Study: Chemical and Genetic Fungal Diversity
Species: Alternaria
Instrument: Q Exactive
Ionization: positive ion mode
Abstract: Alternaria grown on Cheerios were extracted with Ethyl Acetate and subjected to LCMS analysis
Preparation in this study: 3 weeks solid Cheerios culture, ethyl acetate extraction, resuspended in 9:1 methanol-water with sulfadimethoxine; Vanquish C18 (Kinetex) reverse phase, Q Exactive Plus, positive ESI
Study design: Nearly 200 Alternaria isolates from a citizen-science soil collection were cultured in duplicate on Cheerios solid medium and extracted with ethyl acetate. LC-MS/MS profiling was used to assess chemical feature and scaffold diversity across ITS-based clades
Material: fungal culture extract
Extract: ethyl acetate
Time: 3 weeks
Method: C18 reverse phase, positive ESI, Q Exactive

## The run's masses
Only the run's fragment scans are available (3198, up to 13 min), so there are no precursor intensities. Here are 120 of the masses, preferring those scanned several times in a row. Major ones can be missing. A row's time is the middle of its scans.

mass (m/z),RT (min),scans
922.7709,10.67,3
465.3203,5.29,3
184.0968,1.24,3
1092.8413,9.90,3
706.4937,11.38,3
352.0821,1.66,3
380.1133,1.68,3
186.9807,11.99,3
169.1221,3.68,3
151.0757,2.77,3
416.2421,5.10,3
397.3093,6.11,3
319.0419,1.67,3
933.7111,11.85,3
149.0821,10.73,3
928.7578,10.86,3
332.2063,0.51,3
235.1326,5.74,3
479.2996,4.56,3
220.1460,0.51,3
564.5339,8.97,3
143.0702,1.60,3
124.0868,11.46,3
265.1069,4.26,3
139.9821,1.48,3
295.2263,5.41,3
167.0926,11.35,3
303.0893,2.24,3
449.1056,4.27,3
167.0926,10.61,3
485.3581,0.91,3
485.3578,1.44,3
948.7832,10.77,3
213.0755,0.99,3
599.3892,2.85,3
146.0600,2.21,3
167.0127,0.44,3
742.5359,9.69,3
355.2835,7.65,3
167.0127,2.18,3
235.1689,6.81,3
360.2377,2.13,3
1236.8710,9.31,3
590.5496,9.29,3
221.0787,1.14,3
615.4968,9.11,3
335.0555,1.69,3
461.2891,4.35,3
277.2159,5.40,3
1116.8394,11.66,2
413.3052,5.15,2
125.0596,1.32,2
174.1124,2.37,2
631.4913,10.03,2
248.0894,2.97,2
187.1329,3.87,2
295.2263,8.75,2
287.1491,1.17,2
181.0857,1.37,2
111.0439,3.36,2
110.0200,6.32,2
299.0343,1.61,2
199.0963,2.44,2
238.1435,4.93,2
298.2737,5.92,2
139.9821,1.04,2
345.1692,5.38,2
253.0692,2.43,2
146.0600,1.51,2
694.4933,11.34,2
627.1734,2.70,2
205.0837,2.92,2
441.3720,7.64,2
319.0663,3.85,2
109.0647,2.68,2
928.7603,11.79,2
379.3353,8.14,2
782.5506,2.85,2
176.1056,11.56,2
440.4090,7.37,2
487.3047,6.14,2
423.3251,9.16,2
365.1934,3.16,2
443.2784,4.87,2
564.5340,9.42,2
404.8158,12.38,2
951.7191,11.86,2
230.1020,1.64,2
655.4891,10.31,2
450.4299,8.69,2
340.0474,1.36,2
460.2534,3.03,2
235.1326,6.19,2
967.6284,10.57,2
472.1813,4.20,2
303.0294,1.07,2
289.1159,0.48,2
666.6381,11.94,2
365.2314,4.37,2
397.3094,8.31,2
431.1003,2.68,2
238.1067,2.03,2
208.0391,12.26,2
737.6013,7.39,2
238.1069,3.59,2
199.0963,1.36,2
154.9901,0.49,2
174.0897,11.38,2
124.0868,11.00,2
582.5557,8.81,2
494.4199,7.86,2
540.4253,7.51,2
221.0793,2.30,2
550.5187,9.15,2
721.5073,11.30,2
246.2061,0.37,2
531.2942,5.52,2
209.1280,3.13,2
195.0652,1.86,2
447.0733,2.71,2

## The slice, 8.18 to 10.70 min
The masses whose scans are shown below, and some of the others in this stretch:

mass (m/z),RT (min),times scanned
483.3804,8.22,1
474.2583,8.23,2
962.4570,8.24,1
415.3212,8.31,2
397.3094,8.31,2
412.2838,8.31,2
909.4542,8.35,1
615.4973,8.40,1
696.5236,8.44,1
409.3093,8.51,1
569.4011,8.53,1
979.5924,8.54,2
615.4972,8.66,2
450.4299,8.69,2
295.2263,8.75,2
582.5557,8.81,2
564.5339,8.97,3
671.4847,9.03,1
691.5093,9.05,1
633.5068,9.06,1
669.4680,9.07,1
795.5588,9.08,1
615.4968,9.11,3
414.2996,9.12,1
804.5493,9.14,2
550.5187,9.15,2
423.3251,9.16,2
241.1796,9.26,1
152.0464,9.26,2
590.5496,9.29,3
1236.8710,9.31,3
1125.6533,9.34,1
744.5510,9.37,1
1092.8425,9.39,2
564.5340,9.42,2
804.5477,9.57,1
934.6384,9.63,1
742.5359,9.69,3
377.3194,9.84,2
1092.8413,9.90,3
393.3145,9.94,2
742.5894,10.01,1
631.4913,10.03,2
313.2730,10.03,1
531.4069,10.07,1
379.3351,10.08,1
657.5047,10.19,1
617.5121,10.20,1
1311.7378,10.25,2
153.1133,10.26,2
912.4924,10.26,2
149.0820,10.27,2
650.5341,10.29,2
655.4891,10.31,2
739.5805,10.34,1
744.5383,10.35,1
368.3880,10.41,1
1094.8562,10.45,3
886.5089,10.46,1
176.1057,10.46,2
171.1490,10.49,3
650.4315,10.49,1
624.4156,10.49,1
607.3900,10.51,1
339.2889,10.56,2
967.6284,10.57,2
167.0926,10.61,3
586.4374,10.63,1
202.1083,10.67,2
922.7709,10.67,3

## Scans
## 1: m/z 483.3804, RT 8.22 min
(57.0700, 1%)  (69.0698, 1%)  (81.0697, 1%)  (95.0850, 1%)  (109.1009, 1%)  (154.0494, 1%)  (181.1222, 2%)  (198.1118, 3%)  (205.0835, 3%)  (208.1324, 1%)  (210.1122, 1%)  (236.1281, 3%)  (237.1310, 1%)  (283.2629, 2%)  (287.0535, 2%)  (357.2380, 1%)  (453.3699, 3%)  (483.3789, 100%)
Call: Ion formula probably C30H52NaO3+. A better scan would help confirm this.
Chance of each structure for C30H52O3 [M+Na]+: Protopanaxadiol, CC(C)=CCCC(C)(O)C1CCC2(C)C1C(O)CC1C3(C)CCC(O)C(C)(C)C3CCC12C, p=0.29 | Panaxadiol, CC1(C)CCCC(C)(C2CCC3(C)C2C(O)CC2C4(C)CCC(O)C(C)(C)C4CCC23C)O1, p=0.03 | something else, p=0.68

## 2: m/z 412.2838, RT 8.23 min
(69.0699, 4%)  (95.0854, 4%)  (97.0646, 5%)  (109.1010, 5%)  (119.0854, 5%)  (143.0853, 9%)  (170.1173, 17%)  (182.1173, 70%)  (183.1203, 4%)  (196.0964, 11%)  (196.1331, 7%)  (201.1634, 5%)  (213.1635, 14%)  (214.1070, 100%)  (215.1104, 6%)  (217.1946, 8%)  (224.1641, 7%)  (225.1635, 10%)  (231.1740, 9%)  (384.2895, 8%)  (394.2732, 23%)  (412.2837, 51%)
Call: The ion is C26H38NO3+.

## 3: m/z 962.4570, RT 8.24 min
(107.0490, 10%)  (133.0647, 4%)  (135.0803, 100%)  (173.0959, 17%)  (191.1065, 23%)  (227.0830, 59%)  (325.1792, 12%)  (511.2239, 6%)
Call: By mass alone: 135.0803 C9H11O+, 107.0490 C7H7O+.

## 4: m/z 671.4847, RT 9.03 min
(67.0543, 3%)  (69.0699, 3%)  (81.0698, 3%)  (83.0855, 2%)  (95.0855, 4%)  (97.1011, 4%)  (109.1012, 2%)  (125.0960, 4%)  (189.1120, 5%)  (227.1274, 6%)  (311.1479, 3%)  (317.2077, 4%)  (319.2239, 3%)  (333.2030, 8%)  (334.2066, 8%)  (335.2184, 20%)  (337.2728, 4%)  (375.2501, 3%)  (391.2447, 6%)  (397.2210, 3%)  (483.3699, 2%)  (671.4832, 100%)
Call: Ion formula probably C39H68NaO7+.

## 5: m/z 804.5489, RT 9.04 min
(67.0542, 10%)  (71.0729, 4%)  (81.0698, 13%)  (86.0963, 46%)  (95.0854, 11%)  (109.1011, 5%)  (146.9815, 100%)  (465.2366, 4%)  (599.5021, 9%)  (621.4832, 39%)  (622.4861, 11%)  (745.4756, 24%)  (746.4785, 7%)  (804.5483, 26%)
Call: Fragment formulas: 146.9815 C2H5NaO4P+, 86.0963 C5H12N+. Tentatively the lipid PC 36:4 (C44H80NO8P, [M+Na]+).

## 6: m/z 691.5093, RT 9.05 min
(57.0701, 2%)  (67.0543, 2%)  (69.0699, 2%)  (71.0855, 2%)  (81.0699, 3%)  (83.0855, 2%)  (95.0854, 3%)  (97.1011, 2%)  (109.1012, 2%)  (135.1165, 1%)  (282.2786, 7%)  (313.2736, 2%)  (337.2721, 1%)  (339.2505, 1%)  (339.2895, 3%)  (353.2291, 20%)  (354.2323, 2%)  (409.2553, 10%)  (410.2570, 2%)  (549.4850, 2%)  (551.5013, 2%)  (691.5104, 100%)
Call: By mass alone: 95.0854 C7H11+, 83.0855 C6H11+, 81.0699 C6H9+, 69.0699 C5H9+, 57.0701 C4H9+.

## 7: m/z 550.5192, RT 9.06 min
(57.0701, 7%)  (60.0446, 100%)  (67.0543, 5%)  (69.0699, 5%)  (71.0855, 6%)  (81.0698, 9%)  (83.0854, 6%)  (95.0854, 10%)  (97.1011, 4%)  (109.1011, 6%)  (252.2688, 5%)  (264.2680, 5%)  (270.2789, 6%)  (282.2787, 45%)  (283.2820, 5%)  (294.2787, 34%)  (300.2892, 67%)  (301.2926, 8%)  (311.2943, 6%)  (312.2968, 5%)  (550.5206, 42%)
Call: Assigned ions: 300.2892 C18H38NO2+, 60.0446 C2H6NO+. Ion C35H68NO3+, likely [M+H-H2O]+ of C35H69NO4; structure open.

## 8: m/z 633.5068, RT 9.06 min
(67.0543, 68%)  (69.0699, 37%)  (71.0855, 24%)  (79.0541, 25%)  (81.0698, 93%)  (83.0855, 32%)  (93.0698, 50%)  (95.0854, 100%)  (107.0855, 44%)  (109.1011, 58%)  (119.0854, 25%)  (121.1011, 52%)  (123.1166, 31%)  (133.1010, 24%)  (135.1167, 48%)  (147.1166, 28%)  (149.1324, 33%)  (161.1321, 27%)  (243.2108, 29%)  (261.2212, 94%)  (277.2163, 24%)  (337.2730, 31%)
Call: Assigned ions: 261.2212 C18H29O+, 95.0854 C7H11+, 81.0698 C6H9+, 67.0543 C5H7+. Ion formula probably C39H69O6+.

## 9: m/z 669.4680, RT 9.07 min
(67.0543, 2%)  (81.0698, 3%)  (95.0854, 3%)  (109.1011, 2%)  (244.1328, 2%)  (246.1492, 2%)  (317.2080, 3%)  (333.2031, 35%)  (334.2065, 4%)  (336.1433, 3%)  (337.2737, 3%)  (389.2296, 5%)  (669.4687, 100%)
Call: Ion formula probably C39H66NaO7+.

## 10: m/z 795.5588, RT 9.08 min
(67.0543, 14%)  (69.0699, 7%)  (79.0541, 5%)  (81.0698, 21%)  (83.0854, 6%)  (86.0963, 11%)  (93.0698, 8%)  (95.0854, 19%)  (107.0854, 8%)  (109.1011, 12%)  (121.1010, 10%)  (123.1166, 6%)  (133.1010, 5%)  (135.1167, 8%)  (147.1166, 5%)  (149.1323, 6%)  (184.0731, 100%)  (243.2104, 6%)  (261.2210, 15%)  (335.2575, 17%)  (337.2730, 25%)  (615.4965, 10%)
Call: Ion formula probably C42H81N2NaO8P+. This ion alone may not settle the call.

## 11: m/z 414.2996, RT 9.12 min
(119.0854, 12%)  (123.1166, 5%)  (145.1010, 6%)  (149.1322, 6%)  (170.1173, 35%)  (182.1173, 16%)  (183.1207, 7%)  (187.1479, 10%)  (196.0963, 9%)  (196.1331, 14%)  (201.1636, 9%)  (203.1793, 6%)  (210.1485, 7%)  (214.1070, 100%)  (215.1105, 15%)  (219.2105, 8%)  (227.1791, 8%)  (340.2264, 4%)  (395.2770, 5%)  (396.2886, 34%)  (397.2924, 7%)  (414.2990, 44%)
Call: Fragments: 396.2886 C26H38NO2+, 196.1331 C11H18NO2+, 182.1173 C10H16NO2+, 170.1173 C9H16NO2+. Ion C26H40NO3+, likely [M+H]+ of C26H39NO3; structure open.

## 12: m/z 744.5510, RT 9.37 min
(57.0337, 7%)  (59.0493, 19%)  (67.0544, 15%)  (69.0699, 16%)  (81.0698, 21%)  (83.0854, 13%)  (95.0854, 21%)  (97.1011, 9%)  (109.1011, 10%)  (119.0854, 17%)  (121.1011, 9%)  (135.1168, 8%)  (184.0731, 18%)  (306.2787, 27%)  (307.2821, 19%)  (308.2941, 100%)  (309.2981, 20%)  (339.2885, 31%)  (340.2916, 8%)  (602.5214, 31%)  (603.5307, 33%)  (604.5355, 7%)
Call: Assigned product ions: 339.2885 C21H39O3+, 308.2941 C20H38NO+. Ion formula probably C41H79NO8P+. Class: Glycerophospholipids.

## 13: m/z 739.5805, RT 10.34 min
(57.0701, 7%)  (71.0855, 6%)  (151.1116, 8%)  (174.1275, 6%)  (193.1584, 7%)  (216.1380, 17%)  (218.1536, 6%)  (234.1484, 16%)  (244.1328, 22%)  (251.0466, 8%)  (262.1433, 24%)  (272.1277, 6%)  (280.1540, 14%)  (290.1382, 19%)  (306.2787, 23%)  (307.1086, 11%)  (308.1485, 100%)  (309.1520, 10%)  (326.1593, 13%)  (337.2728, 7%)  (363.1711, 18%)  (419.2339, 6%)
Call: By mass alone: 174.1275 C12H16N+, 151.1116 C10H15O+, 71.0855 C5H11+, 57.0701 C4H9+.

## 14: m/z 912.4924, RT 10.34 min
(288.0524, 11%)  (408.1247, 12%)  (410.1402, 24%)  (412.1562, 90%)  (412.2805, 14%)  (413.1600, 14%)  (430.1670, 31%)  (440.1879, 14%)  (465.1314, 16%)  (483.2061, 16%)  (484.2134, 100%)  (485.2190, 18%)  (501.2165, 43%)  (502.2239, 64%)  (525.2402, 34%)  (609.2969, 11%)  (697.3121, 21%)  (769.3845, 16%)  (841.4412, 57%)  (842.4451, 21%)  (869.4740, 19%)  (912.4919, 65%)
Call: No annotation.

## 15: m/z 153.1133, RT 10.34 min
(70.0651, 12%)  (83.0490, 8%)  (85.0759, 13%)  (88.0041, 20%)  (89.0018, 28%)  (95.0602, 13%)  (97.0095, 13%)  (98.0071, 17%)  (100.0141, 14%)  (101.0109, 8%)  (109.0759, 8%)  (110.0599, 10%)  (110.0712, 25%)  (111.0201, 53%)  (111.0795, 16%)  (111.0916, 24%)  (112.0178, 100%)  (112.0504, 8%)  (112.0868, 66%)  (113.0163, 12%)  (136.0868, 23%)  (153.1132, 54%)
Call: Fragment formulas: 112.0868 C5H10N3+, 111.0916 C6H11N2+, 110.0712 C5H8N3+. The ion is C7H13N4+.

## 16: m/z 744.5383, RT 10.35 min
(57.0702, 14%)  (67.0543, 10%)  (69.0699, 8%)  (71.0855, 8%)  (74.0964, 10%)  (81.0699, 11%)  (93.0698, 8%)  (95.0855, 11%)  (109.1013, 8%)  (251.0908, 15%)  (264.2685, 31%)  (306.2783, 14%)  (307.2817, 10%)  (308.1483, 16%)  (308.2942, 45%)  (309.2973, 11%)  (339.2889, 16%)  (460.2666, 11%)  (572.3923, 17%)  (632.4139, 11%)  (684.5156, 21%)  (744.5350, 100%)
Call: Ion formula probably C42H75NNaO8+. This ion alone may not settle the call.

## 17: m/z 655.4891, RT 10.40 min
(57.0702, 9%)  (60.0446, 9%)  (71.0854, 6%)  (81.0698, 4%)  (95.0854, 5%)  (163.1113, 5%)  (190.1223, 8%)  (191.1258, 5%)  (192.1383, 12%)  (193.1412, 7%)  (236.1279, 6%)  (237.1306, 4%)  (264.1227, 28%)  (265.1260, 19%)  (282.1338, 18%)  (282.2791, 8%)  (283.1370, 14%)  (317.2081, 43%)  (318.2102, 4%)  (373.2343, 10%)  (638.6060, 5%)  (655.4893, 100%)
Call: Fragment formulas: 373.2343 C21H34NaO4+, 317.2081 C18H30NaO3+, 57.0702 C4H9+. Ion formula probably C39H68NaO6+.

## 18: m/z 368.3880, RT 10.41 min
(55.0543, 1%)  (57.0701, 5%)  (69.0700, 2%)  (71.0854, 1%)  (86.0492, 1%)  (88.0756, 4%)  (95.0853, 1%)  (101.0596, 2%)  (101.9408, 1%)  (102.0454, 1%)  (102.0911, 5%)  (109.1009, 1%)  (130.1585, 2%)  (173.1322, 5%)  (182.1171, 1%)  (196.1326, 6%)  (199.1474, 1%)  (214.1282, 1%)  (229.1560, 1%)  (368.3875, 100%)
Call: Ion formula probably C24H50NO+.
Chance of each structure for C24H49NO [M+H]+: tetracosanamide, CCCCCCCCCCCCCCCCCCCCCCCC(N)=O, p=0.26 | something else, p=0.74

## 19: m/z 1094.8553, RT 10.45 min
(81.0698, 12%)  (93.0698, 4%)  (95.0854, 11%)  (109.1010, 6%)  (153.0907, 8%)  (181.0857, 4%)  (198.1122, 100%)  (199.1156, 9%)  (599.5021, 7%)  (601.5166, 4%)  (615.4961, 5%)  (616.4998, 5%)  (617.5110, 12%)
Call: By mass alone: 109.1010 C8H13+, 95.0854 C7H11+, 81.0698 C6H9+.

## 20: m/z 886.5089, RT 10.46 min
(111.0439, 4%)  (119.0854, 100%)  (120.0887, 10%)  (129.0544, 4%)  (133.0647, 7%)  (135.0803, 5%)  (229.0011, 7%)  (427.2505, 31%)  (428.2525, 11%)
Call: By mass alone: 135.0803 C9H11O+, 119.0854 C9H11+.

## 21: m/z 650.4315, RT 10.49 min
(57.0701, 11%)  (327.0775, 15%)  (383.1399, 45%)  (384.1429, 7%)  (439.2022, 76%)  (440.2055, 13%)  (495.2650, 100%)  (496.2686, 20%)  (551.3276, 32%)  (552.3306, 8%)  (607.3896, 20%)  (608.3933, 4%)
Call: Formula candidates: C40H61NO4P+, score 0.14. By mass alone: 57.0701 C4H9+.

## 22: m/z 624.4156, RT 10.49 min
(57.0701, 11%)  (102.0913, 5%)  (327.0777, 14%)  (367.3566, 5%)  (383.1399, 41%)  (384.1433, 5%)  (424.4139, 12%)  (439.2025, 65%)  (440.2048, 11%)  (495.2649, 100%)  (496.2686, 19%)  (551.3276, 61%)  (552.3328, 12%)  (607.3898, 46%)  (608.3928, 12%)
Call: Ion formula probably C38H59NO4P+.
Chance of each structure for C38H55O4P [M+NH4]+: CC(C)(C)c1ccc(OP(=O)(Oc2ccc(C(C)(C)C)cc2C(C)(C)C)Oc2ccc(C(C)(C)C)cc2C(C)(C)C)cc1 (in silico), p=0.17 | something else, p=0.83

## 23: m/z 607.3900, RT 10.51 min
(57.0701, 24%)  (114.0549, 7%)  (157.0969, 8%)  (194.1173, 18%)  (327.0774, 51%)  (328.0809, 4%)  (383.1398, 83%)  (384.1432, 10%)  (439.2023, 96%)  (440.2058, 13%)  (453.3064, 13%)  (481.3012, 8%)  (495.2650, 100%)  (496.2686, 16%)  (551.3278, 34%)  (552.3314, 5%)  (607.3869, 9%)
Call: Fragment formulas: 495.2650 C30H40O4P+, 439.2023 C26H32O4P+. Ion C38H56O4P+, likely [M+H]+ of C38H55O4P; structure open. Class: Organic phosphoric acids and derivatives.
Chance of each structure for C38H55O4P [M+H]+: CC(C)(C)c1ccc(OP(=O)(Oc2ccc(C(C)(C)C)cc2C(C)(C)C)Oc2ccc(C(C)(C)C)cc2C(C)(C)C)cc1 (in silico), p=0.20 | something else, p=0.80

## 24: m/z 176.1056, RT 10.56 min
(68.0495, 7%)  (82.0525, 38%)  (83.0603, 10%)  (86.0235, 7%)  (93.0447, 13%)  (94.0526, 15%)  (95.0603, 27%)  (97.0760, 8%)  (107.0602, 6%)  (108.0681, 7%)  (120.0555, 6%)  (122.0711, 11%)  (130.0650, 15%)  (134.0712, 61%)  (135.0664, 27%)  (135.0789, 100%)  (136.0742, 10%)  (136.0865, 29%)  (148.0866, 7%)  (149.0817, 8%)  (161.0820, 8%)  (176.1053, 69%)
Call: Mass differences fit C2H6O to 130.0650. By mass alone: 136.0865 C7H10N3+, 135.0664 C6H7N4+, 134.0712 C7H8N3+, 130.0650 C9H8N+, 122.0711 C6H8N3+. Often a marker: 130.0650 (indole methylene); isomers are possible.

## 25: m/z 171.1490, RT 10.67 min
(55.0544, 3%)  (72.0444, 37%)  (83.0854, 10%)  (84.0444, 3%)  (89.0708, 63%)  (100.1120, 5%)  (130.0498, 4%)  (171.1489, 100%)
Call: Fragment formulas: 100.1120 C6H14N+, 89.0708 C3H9N2O+, 84.0444 C4H6NO+, 83.0854 C6H11+, 72.0444 C3H6NO+, 55.0544 C4H7+. Ion C9H19N2O+, likely [M+H]+ of C9H18N2O; structure open.
Chance of each structure for C9H18N2O [M+H]+: 3-Cyclohexyl-1,1-dimethylurea, CN(C)C(=O)NC1CCCCC1, p=0.27 | something else, p=0.73

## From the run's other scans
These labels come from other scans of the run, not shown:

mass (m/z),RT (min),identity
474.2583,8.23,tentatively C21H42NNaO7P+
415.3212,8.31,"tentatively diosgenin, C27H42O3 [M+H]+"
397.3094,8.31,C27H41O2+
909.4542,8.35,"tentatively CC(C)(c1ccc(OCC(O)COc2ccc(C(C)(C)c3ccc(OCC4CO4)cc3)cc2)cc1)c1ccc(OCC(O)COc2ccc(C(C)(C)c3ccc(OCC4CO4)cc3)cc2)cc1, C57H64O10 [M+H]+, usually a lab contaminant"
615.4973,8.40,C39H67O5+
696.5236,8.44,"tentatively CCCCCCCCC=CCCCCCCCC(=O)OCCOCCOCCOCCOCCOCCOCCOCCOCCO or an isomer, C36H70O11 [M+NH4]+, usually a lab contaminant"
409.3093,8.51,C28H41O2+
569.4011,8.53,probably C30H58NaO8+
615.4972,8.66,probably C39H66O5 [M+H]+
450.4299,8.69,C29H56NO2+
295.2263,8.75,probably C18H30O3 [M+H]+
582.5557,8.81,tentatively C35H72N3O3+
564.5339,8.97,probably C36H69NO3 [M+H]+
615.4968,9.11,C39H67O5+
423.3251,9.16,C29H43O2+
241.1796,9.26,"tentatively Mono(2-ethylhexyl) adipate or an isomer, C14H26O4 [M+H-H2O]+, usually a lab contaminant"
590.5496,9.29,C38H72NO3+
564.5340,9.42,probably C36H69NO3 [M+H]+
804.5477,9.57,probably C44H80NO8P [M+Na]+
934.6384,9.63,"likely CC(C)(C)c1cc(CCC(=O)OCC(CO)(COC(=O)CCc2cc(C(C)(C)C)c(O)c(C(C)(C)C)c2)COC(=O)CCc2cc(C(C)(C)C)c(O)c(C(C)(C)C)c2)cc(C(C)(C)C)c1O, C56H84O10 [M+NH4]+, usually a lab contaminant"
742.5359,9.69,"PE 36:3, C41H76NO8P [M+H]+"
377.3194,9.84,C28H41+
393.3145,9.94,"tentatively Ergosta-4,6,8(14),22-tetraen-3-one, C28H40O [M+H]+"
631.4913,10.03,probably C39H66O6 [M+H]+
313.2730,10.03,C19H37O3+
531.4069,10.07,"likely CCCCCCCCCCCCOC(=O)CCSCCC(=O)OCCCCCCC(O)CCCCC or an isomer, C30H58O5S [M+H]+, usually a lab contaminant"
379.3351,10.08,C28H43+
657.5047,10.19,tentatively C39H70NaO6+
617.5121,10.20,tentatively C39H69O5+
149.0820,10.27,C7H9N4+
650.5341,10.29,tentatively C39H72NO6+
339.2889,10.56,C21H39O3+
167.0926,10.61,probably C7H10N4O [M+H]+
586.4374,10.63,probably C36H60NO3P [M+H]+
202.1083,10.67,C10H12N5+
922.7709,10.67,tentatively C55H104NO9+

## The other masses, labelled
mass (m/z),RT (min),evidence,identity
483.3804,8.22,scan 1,tentatively C30H52NaO3+
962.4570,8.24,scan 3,not assigned
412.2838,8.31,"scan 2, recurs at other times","C26H38NO3+ (perhaps background, or a peak's tail)"
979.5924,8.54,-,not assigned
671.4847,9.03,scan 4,tentatively C39H68NaO7+
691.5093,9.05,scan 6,not assigned
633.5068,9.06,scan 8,tentatively C39H69O6+
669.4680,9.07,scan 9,tentatively C39H66NaO7+
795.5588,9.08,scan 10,tentatively C42H81N2NaO8P+
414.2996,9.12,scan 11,probably C26H39NO3 [M+H]+
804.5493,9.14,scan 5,"tentatively PC 36:4, C44H80NO8P [M+Na]+"
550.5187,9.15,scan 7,probably C35H69NO4 [M+H-H2O]+
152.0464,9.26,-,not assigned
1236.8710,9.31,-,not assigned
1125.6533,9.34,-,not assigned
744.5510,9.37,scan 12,tentatively C41H79NO8P+
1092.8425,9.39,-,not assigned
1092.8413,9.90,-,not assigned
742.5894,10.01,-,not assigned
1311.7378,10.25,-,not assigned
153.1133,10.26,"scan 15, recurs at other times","probably C7H13N4+ (perhaps background, or a peak's tail)"
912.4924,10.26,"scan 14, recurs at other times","not assigned (perhaps background, or a peak's tail)"
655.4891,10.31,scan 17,tentatively C39H68NaO6+
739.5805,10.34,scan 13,not assigned
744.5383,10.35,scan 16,tentatively C42H75NNaO8+
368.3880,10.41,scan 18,tentatively C24H50NO+
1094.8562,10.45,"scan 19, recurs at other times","not assigned (perhaps background, or a peak's tail)"
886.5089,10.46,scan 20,not assigned
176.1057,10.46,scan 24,not assigned
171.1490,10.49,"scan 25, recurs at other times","probably C9H18N2O [M+H]+ (perhaps background, or a peak's tail)"
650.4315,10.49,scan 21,not assigned
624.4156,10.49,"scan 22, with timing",probably [M+NH4]+ of the molecule that gives 607.3900 (C38H55O4P)
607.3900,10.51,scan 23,probably C38H55O4P [M+H]+
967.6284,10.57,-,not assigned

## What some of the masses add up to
- At 10.51 min, 2 masses probably come from one molecule, C38H55O4P: 607.3900 [M+H]+ and 624.4156 [M+NH4]+.